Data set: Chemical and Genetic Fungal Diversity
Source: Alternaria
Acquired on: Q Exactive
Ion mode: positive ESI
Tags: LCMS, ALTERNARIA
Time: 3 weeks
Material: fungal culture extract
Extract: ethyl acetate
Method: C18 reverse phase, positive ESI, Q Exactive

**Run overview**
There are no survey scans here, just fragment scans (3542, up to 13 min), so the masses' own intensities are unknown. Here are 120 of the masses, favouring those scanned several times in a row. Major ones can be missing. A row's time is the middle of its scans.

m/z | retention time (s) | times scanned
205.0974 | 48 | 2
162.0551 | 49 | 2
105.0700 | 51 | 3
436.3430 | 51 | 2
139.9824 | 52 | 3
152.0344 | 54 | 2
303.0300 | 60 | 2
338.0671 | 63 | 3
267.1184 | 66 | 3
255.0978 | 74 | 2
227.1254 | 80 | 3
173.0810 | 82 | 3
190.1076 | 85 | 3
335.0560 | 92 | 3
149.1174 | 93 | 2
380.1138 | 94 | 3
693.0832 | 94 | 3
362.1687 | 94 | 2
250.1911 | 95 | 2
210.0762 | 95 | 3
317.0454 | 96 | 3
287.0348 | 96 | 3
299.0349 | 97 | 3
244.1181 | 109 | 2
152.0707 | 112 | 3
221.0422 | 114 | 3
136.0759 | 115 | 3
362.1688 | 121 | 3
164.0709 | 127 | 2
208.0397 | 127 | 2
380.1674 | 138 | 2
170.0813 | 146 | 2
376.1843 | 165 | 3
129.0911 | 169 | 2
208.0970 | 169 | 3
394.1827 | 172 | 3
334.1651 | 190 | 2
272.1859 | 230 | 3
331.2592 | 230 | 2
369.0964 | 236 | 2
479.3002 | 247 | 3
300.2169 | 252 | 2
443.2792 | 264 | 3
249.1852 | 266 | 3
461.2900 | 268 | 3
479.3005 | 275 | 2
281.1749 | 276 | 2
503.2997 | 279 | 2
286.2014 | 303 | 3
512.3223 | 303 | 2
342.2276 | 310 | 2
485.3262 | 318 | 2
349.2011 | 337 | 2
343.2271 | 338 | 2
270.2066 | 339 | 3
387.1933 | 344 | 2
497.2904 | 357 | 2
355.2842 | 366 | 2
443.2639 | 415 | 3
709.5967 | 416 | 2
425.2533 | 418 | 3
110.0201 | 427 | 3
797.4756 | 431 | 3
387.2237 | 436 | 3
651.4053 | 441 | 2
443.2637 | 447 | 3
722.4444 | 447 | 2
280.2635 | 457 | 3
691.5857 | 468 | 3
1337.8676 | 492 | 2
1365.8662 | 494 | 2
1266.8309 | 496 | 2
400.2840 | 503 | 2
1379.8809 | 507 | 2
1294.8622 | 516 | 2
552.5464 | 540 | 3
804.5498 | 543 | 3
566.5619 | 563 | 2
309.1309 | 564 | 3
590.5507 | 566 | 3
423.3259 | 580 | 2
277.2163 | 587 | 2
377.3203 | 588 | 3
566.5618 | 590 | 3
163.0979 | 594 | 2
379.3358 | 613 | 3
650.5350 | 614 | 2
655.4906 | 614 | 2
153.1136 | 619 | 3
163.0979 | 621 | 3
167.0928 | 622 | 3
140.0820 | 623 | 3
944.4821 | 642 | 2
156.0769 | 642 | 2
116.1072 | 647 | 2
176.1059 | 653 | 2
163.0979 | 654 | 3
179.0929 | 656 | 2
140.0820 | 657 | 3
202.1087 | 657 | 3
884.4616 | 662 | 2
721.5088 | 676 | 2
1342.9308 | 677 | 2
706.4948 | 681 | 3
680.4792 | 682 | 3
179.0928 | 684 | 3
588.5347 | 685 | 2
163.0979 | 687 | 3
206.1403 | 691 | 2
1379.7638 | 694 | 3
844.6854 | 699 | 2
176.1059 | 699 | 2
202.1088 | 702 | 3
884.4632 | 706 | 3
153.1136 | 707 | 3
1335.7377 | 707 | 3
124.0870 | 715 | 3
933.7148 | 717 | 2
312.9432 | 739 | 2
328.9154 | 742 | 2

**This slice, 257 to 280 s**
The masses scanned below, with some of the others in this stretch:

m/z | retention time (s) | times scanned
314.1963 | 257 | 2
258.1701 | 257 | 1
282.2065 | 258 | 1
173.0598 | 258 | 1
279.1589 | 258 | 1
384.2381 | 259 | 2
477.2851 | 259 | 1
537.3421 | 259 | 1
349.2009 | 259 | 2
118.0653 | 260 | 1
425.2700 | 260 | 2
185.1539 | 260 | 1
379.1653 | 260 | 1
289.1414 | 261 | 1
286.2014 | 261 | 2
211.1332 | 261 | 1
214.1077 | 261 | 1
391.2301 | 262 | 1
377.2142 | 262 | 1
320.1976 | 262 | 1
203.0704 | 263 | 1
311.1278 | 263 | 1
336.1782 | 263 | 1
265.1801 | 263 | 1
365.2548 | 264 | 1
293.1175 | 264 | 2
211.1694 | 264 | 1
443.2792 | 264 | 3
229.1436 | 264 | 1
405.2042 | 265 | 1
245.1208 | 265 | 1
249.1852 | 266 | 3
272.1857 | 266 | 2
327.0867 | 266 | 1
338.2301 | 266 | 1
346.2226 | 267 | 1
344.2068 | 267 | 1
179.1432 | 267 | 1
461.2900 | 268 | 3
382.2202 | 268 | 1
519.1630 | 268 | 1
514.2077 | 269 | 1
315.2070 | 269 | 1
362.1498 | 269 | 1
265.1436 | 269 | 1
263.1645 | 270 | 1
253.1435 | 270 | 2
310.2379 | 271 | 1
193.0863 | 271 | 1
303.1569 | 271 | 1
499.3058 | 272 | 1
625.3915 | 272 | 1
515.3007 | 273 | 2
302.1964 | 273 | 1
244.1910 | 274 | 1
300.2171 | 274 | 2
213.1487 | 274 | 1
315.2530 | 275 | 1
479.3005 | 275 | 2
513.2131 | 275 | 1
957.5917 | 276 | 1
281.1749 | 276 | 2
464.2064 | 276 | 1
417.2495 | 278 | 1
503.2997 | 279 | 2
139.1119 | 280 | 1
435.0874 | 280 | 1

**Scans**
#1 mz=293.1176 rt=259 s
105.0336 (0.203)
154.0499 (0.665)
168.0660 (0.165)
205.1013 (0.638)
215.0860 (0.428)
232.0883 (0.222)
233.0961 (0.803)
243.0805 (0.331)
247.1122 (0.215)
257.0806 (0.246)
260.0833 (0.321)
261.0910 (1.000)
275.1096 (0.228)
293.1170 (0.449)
Ion C19H17O3+, likely [M+H]+ of C19H16O3; structure open. Confidence 0.95.
Assigned peaks: 293.1170 = C19H17O3+ precursor | 261.0910 = C18H13O2+ | 260.0833 = C18H12O2+• | 247.1122 = C18H15O+ | 243.0805 = C18H11O+ | 233.0961 = C17H13O+ | 232.0883 = C17H12O+• | 215.0860 = C17H11+ | 205.1013 = C16H13+ | 105.0336 = C7H5O+

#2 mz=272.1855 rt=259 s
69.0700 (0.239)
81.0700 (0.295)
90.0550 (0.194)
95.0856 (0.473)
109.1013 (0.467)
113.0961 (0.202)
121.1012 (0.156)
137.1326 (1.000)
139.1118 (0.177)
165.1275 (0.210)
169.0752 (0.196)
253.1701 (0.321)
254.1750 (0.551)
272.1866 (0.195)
Composition C14H26NO4+; not identified further. Confidence 0.99.
Assigned peaks: 272.1866 = C14H26NO4+ precursor | 254.1750 = C14H24NO3+ | 165.1275 = C11H17O+ | 139.1118 = C9H15O+ | 137.1326 = C10H17+ | 113.0961 = C7H13O+ | 109.1013 = C8H13+ | 95.0856 = C7H11+ | 90.0550 = C3H8NO2+ | 81.0700 = C6H9+ | 69.0700 = C5H9+

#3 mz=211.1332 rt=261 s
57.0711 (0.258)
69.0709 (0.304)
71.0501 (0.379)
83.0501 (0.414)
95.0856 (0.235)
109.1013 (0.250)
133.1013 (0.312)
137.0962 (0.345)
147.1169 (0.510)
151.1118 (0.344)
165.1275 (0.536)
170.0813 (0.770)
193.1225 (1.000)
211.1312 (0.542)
Neutral losses: H2O to 193.1225, CH2O2 to 165.1275, C2H4O2 to 151.1118, CH2O2 + H2O to 147.1169. Small ions: 165.1275 C11H17O+, 151.1118 C10H15O+, 147.1169 C11H15+, 137.0962 C9H13O+, 133.1013 C10H13+, 109.1013 C8H13+, 95.0856 C7H11+. No confident formula. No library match.

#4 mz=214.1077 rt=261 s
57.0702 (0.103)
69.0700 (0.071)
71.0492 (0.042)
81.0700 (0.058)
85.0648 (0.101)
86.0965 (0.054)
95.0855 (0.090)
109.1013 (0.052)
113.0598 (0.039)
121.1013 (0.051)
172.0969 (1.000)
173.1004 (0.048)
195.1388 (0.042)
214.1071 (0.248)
Ion C10H16NO4+, likely [M+H]+ of C10H15NO4; structure open. Confidence 0.95.
Assigned peaks: 214.1071 = C10H16NO4+ precursor | 172.0969 = C8H14NO3+ | 109.1013 = C8H13+ | 95.0855 = C7H11+ | 86.0965 = C5H12N+ | 85.0648 = C5H9O+ | 81.0700 = C6H9+ | 71.0492 = C4H7O+ | 69.0700 = C5H9+ | 57.0702 = C4H9+

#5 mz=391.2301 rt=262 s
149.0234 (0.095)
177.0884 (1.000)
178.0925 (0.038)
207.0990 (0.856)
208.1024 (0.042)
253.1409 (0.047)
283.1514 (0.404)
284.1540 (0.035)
Level 2: Hexa(methoxymethyl)melamine | C15H30N6O6 | [M+H]+ | COCN(COC)c1nc(N(COC)COC)nc(N(COC)COC)n1.
Assigned peaks: 207.0990 = C8H11N6O+ | 177.0884 = C7H9N6+

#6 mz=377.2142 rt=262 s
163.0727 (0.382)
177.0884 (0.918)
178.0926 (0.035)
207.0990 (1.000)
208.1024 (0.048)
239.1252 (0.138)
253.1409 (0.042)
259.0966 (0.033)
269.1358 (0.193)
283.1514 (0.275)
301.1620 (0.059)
[M+H]+ of C14H28N6O6; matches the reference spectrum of COCN(CO)c1nc(N(COC)COC)nc(N(COC)COC)n1.
Assigned peaks: 301.1620 = C11H21N6O4+ | 283.1514 = C11H19N6O3+ | 207.0990 = C8H11N6O+ | 177.0884 = C7H9N6+ | 163.0727 = C6H7N6+

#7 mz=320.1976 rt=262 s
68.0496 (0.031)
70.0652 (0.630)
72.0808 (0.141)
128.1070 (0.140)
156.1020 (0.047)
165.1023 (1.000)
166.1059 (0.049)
Small ions: 165.1023 C9H13N2O+, 128.1070 C7H14NO+, 72.0808 C4H10N+, 70.0652 C4H8N+. Formula candidates: C17H26N3O3+, score 0.27. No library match.

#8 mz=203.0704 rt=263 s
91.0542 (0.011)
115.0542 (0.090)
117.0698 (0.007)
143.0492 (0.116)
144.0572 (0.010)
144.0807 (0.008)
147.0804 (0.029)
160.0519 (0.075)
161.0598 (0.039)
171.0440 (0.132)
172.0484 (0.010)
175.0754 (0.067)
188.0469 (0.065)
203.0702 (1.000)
Composition C12H11O3+; not identified further. Confidence 1.00.
Assigned peaks: 203.0702 = C12H11O3+ precursor | 188.0469 = C11H8O3+• | 175.0754 = C11H11O2+ | 171.0440 = C11H7O2+ | 161.0598 = C10H9O2+ | 160.0519 = C10H8O2+• | 147.0804 = C10H11O+ | 143.0492 = C10H7O+ | 117.0698 = C9H9+ | 115.0542 = C9H7+ | 91.0542 = C7H7+

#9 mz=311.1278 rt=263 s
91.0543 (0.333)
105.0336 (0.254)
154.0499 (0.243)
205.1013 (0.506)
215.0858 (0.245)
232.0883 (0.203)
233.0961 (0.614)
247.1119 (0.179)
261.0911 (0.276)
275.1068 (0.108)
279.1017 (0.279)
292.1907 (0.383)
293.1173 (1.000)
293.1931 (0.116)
Composition C19H19O4+; not identified further. Confidence 1.00.
Assigned peaks: 293.1173 = C19H17O3+ | 279.1017 = C18H15O3+ | 275.1068 = C19H15O2+ | 261.0911 = C18H13O2+ | 247.1119 = C18H15O+ | 233.0961 = C17H13O+ | 232.0883 = C17H12O+• | 215.0858 = C17H11+ | 205.1013 = C16H13+ | 105.0336 = C7H5O+ | 91.0543 = C7H7+

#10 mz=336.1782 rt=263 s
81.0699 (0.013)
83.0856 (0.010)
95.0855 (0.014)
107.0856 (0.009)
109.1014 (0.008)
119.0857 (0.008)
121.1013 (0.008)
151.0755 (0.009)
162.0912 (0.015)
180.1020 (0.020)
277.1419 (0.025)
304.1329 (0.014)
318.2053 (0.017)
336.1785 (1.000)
Tentative composition C16H27NNaO5+. Confidence 0.57.
Assigned peaks: 336.1785 = C16H27NNaO5+ precursor | 277.1419 = C14H22NaO4+ | 180.1020 = C10H14NO2+ | 162.0912 = C10H12NO+ | 151.0755 = C9H11O2+ | 119.0857 = C9H11+ | 109.1014 = C8H13+ | 107.0856 = C8H11+ | 95.0855 = C7H11+ | 83.0856 = C6H11+ | 81.0699 = C6H9+

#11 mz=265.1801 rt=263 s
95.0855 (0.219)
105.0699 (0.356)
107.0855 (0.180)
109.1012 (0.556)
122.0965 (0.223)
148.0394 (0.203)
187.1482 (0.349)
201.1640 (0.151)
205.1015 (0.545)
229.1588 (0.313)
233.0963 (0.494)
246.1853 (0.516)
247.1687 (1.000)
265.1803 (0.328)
Composition C16H25O3+; not identified further. Confidence 0.99.
Assigned peaks: 265.1803 = C16H25O3+ precursor | 247.1687 = C16H23O2+ | 229.1588 = C16H21O+ | 201.1640 = C15H21+ | 187.1482 = C14H19+ | 109.1012 = C8H13+ | 107.0855 = C8H11+ | 105.0699 = C8H9+ | 95.0855 = C7H11+

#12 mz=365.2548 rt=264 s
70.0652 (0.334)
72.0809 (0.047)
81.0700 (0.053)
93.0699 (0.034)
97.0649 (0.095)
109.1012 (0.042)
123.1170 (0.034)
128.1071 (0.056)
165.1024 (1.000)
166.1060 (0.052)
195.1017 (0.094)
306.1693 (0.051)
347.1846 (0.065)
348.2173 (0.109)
Small ions: 165.1024 C9H13N2O+, 128.1071 C7H14NO+, 97.0649 C6H9O+, 81.0700 C6H9+, 70.0652 C4H8N+. Formula candidates: C19H33N4O3+, score 0.34. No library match.

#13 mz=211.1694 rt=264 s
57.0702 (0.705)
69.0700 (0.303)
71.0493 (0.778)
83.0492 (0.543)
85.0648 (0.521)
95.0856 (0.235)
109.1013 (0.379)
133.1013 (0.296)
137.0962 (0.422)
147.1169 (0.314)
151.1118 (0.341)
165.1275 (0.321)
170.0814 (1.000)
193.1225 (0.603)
Ion C13H23O2+, likely [M+H]+ of C13H22O2; structure open. Confidence 0.80.
Assigned peaks: 165.1275 = C11H17O+ | 151.1118 = C10H15O+ | 147.1169 = C11H15+ | 137.0962 = C9H13O+ | 133.1013 = C10H13+ | 109.1013 = C8H13+ | 95.0856 = C7H11+ | 85.0648 = C5H9O+ | 83.0492 = C5H7O+ | 71.0493 = C4H7O+ | 69.0700 = C5H9+ | 57.0702 = C4H9+

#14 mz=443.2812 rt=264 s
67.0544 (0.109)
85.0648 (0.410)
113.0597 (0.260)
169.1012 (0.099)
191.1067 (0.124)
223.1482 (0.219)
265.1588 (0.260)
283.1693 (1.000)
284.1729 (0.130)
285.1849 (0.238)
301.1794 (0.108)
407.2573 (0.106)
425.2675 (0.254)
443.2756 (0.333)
Composition C27H39O5+; not identified further. Confidence 1.00.
Assigned peaks: 443.2756 = C27H39O5+ precursor | 425.2675 = C27H37O4+ | 407.2573 = C27H35O3+ | 301.1794 = C19H25O3+ | 285.1849 = C19H25O2+ | 283.1693 = C19H23O2+ | 265.1588 = C19H21O+ | 223.1482 = C17H19+ | 191.1067 = C12H15O2+ | 169.1012 = C13H13+ | 113.0597 = C6H9O2+ | 85.0648 = C5H9O+ | 67.0544 = C5H7+

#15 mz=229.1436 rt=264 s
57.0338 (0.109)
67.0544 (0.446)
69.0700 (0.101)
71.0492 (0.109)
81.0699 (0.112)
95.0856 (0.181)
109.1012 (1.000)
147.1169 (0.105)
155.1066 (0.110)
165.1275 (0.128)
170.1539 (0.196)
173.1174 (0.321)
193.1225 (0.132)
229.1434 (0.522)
Composition C12H21O4+; not identified further. Confidence 1.00.
Assigned peaks: 229.1434 = C12H21O4+ precursor | 193.1225 = C12H17O2+ | 173.1174 = C9H17O3+ | 165.1275 = C11H17O+ | 155.1066 = C9H15O2+ | 147.1169 = C11H15+ | 109.1012 = C8H13+ | 95.0856 = C7H11+ | 81.0699 = C6H9+ | 71.0492 = C4H7O+ | 69.0700 = C5H9+ | 67.0544 = C5H7+ | 57.0338 = C3H5O+

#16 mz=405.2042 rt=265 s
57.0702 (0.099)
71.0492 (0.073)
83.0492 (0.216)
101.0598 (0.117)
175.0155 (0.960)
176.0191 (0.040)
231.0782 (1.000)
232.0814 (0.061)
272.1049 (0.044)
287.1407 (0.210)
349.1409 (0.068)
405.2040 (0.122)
Small ions: 101.0598 C5H9O2+, 83.0492 C5H7O+, 71.0492 C4H7O+, 57.0702 C4H9+. Formula candidates: C24H30NaO4+, score 0.11. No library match.

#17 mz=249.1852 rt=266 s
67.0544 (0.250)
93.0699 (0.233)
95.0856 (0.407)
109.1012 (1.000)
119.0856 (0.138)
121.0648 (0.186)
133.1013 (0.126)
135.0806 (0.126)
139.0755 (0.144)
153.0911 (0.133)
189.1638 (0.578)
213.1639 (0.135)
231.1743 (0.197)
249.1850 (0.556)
Composition C16H25O2+; not identified further. Confidence 1.00.
Assigned peaks: 249.1850 = C16H25O2+ precursor | 231.1743 = C16H23O+ | 213.1639 = C16H21+ | 189.1638 = C14H21+ | 153.0911 = C9H13O2+ | 139.0755 = C8H11O2+ | 135.0806 = C9H11O+ | 133.1013 = C10H13+ | 121.0648 = C8H9O+ | 119.0856 = C9H11+ | 109.1012 = C8H13+ | 95.0856 = C7H11+ | 93.0699 = C7H9+ | 67.0544 = C5H7+

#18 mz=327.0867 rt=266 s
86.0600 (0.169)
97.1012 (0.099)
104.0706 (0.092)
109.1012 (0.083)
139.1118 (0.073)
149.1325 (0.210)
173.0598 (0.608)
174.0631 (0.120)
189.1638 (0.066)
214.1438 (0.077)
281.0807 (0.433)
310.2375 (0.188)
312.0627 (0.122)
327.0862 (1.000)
Ion C18H15O6+, likely [M+H]+ of C18H14O6; structure open.

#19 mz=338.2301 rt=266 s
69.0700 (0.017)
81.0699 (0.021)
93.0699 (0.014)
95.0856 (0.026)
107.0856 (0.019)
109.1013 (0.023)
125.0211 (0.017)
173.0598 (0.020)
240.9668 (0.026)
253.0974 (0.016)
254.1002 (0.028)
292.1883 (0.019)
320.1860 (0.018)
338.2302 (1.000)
Ion C17H33NNaO4+, likely [M+Na]+ of C17H33NO4; structure open. Another ion of the same compound would help confirm this. Confidence 0.88.
Assigned peaks: 338.2302 = C17H33NNaO4+ precursor | 292.1883 = C15H27NNaO3+ | 125.0211 = C4H6NaO3+ | 109.1013 = C8H13+ | 107.0856 = C8H11+ | 95.0856 = C7H11+ | 93.0699 = C7H9+ | 81.0699 = C6H9+ | 69.0700 = C5H9+

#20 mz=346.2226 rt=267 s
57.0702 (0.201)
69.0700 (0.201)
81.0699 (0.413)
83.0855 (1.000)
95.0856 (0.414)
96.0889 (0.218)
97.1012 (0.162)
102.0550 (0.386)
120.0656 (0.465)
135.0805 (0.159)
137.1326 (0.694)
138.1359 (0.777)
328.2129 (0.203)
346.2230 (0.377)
Tentative composition C17H32NO6+. Confidence 0.57.
Assigned peaks: 346.2230 = C17H32NO6+ precursor | 328.2129 = C17H30NO5+ | 137.1326 = C10H17+ | 135.0805 = C9H11O+ | 120.0656 = C4H10NO3+ | 102.0550 = C4H8NO2+ | 97.1012 = C7H13+ | 95.0856 = C7H11+ | 83.0855 = C6H11+ | 81.0699 = C6H9+ | 69.0700 = C5H9+ | 57.0702 = C4H9+
Possible structures for C17H31NO6 [M+H]+ (probability): CC(O)C(NC(=O)CCCCCCCCCCCC(=O)O)C(=O)O, p=14% | other, p=86%

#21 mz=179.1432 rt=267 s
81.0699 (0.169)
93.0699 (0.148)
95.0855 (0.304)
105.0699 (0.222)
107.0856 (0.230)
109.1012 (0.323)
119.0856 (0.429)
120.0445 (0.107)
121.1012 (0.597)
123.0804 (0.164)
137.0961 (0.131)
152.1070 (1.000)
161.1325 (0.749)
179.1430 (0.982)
Composition C12H19O+; not identified further. Confidence 1.00.
Assigned peaks: 179.1430 = C12H19O+ precursor | 161.1325 = C12H17+ | 137.0961 = C9H13O+ | 123.0804 = C8H11O+ | 119.0856 = C9H11+ | 109.1012 = C8H13+ | 107.0856 = C8H11+ | 105.0699 = C8H9+ | 95.0855 = C7H11+ | 93.0699 = C7H9+ | 81.0699 = C6H9+

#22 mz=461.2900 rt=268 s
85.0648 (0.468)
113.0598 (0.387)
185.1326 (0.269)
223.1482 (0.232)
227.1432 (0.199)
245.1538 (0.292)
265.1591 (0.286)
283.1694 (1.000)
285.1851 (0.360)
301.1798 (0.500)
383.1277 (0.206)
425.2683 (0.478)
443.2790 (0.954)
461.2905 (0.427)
Composition C27H41O6+; not identified further. Confidence 1.00.
Assigned peaks: 461.2905 = C27H41O6+ precursor | 443.2790 = C27H39O5+ | 425.2683 = C27H37O4+ | 301.1798 = C19H25O3+ | 285.1851 = C19H25O2+ | 283.1694 = C19H23O2+ | 245.1538 = C16H21O2+ | 227.1432 = C16H19O+ | 223.1482 = C17H19+ | 185.1326 = C14H17+ | 113.0598 = C6H9O2+ | 85.0648 = C5H9O+

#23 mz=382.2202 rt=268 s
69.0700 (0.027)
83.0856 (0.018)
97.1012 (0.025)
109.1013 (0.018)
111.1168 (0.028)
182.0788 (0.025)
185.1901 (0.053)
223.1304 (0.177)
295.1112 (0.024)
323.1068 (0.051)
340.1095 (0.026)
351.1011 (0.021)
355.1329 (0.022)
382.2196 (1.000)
Tentative composition C18H33NNaO6+. Confidence 0.63.
Assigned peaks: 382.2196 = C18H33NNaO6+ precursor | 223.1304 = C11H20NaO3+ | 185.1901 = C12H25O+ | 182.0788 = C7H13NNaO3+ | 111.1168 = C8H15+ | 109.1013 = C8H13+ | 97.1012 = C7H13+ | 83.0856 = C6H11+ | 69.0700 = C5H9+

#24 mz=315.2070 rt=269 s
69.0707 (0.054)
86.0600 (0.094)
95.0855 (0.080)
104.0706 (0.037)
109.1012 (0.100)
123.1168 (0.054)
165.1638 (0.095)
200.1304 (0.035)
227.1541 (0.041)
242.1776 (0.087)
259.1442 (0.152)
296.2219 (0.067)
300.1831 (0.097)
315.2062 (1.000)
Composition C19H27N2O2+; not identified further. This scan alone may not settle the call. Confidence 0.95.
Assigned peaks: 315.2062 = C19H27N2O2+ precursor | 300.1831 = C18H24N2O2+• | 259.1442 = C15H19N2O2+ | 242.1776 = C16H22N2+• | 227.1541 = C15H19N2+ | 200.1304 = C13H16N2+• | 165.1638 = C12H21+ | 109.1012 = C8H13+ | 104.0706 = C4H10NO2+ | 95.0855 = C7H11+ | 86.0600 = C4H8NO+ | 69.0707 = C5H9+

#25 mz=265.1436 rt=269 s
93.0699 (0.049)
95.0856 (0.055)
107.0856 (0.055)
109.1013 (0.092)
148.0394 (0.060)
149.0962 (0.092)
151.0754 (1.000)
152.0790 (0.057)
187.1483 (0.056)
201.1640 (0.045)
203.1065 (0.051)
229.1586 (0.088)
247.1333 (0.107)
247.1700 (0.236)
Tentatively Gamma-CEHC, Cc1c(O)cc2c(c1C)OC(C)(CCC(=O)O)CC2 (C15H20O4, [M+H]+). Confidence 0.52.
Assigned peaks: 247.1333 = C15H19O3+ | 203.1065 = C13H15O2+ | 187.1483 = C14H19+ | 151.0754 = C9H11O2+ | 149.0962 = C10H13O+ | 109.1013 = C8H13+ | 107.0856 = C8H11+ | 95.0856 = C7H11+ | 93.0699 = C7H9+
Possible structures for C15H20O4 [M+H]+ (probability): Gamma-CEHC, Cc1c(O)cc2c(c1C)OC(C)(CCC(=O)O)CC2, p=52% | Cc1cc(O)c(C)c2c1OC(C)(CCC(=O)O)CC2, p=17% | Cc1cc2c(c(C)c1O)CCC(C)(CCC(=O)O)O2, p=3% | other, p=28%

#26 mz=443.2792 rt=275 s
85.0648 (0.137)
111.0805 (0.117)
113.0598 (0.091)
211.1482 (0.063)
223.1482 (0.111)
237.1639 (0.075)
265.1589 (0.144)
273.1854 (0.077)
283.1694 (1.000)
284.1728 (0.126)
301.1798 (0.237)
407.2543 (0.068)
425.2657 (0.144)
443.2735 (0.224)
Composition C27H39O5+; not identified further. Confidence 1.00.
Assigned peaks: 301.1798 = C19H25O3+ | 283.1694 = C19H23O2+ | 273.1854 = C18H25O2+ | 265.1589 = C19H21O+ | 237.1639 = C18H21+ | 223.1482 = C17H19+ | 211.1482 = C16H19+ | 113.0598 = C6H9O2+ | 111.0805 = C7H11O+ | 85.0648 = C5H9O+

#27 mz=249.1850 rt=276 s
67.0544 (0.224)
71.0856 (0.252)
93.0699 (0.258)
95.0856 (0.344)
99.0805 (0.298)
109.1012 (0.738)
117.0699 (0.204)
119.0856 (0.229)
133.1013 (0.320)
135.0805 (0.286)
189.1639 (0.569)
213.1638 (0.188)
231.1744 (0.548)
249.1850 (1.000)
Composition C16H25O2+; not identified further. Confidence 1.00.
Assigned peaks: 249.1850 = C16H25O2+ precursor | 231.1744 = C16H23O+ | 213.1638 = C16H21+ | 189.1639 = C14H21+ | 135.0805 = C9H11O+ | 133.1013 = C10H13+ | 119.0856 = C9H11+ | 117.0699 = C9H9+ | 109.1012 = C8H13+ | 99.0805 = C6H11O+ | 95.0856 = C7H11+ | 93.0699 = C7H9+ | 71.0856 = C5H11+ | 67.0544 = C5H7+

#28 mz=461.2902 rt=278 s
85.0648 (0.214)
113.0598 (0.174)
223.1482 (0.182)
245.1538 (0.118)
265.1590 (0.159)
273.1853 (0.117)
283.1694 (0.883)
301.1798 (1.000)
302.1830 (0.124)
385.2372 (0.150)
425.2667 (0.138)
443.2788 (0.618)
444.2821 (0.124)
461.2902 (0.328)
Composition C27H41O6+; not identified further. Confidence 1.00.
Assigned peaks: 461.2902 = C27H41O6+ precursor | 443.2788 = C27H39O5+ | 385.2372 = C24H33O4+ | 301.1798 = C19H25O3+ | 283.1694 = C19H23O2+ | 273.1853 = C18H25O2+ | 245.1538 = C16H21O2+ | 223.1482 = C17H19+ | 113.0598 = C6H9O2+ | 85.0648 = C5H9O+

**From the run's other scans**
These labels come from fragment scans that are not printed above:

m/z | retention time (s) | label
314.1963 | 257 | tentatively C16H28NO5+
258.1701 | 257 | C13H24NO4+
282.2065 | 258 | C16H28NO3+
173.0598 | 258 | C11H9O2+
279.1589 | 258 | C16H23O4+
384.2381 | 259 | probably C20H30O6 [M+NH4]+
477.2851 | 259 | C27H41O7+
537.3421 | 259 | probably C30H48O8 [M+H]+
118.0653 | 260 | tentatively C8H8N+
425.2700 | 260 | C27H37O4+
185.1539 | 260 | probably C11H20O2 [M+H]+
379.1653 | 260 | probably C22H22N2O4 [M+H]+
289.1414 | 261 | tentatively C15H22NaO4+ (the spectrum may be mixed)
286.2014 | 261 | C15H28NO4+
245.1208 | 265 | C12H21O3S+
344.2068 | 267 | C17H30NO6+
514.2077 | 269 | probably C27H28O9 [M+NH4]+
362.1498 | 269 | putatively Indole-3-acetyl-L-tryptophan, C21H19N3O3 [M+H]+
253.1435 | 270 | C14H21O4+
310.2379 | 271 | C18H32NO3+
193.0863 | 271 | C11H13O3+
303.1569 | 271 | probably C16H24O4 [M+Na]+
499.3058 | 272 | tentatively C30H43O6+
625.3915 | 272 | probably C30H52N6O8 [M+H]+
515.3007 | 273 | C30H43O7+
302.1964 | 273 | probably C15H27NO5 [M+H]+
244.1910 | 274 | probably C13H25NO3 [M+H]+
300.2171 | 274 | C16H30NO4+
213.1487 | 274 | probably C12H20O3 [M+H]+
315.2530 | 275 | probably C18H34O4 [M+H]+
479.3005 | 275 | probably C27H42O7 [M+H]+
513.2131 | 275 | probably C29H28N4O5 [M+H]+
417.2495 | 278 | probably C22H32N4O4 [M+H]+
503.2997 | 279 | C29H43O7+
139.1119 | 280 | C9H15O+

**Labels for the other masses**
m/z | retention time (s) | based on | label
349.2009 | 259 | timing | probably [M+H-H2O]+ of the molecule that gives 384.2381 (C20H30O6)
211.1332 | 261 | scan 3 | not assigned
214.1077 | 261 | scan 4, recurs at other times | probably C10H15NO4 [M+H]+ (perhaps background, or a peak's tail)
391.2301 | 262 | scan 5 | putatively Hexa(methoxymethyl)melamine, C15H30N6O6 [M+H]+, usually a lab contaminant
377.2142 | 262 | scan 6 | putatively COCN(CO)c1nc(N(COC)COC)nc(N(COC)COC)n1, C14H28N6O6 [M+H]+, usually a lab contaminant
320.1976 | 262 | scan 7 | not assigned
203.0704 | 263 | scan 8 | C12H11O3+
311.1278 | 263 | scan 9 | C19H19O4+
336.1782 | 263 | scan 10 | tentatively C16H27NNaO5+
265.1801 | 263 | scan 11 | C16H25O3+
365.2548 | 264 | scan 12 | not assigned
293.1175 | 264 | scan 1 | probably C19H16O3 [M+H]+
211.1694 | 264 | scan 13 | probably C13H22O2 [M+H]+
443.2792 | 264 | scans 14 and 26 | C27H39O5+
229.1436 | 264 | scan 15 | C12H21O4+
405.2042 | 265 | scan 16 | not assigned
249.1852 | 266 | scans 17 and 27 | C16H25O2+
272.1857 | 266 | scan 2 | C14H26NO4+
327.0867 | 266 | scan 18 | probably C18H14O6 [M+H]+
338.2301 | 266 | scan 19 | probably C17H33NO4 [M+Na]+
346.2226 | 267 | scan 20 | tentatively C17H32NO6+
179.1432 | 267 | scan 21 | C12H19O+
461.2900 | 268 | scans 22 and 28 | C27H41O6+
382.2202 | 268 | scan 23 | tentatively C18H33NNaO6+
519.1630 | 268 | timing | probably [M+Na]+ of the molecule that gives 514.2077 (C27H28O9)
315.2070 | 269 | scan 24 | probably C19H27N2O2+
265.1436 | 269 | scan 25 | tentatively Gamma-CEHC, C15H20O4 [M+H]+
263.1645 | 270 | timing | probably [M+H-H2O]+ of the molecule that gives 303.1569 (C16H24O4)
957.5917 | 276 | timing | probably [2M+H]+ of the molecule that gives 479.3005 (C27H42O7)
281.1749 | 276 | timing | probably [M+H]+ of the molecule that gives 303.1569 (C16H24O4)
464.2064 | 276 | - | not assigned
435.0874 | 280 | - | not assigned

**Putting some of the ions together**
- At 259 s, 2 masses probably come from one molecule, C20H30O6: 384.2381 [M+NH4]+ and 349.2009 [M+H-H2O]+.
- At 269 s, 2 masses probably come from one molecule, C27H28O9: 514.2077 [M+NH4]+ and 519.1630 [M+Na]+.
- At 271 s, 3 masses probably come from one molecule, C16H24O4: 303.1569 [M+Na]+, 281.1749 [M+H]+ and 263.1645 [M+H-H2O]+.
- At 275 s, 2 masses probably come from one molecule, C27H42O7: 479.3005 [M+H]+ and 957.5917 [2M+H]+.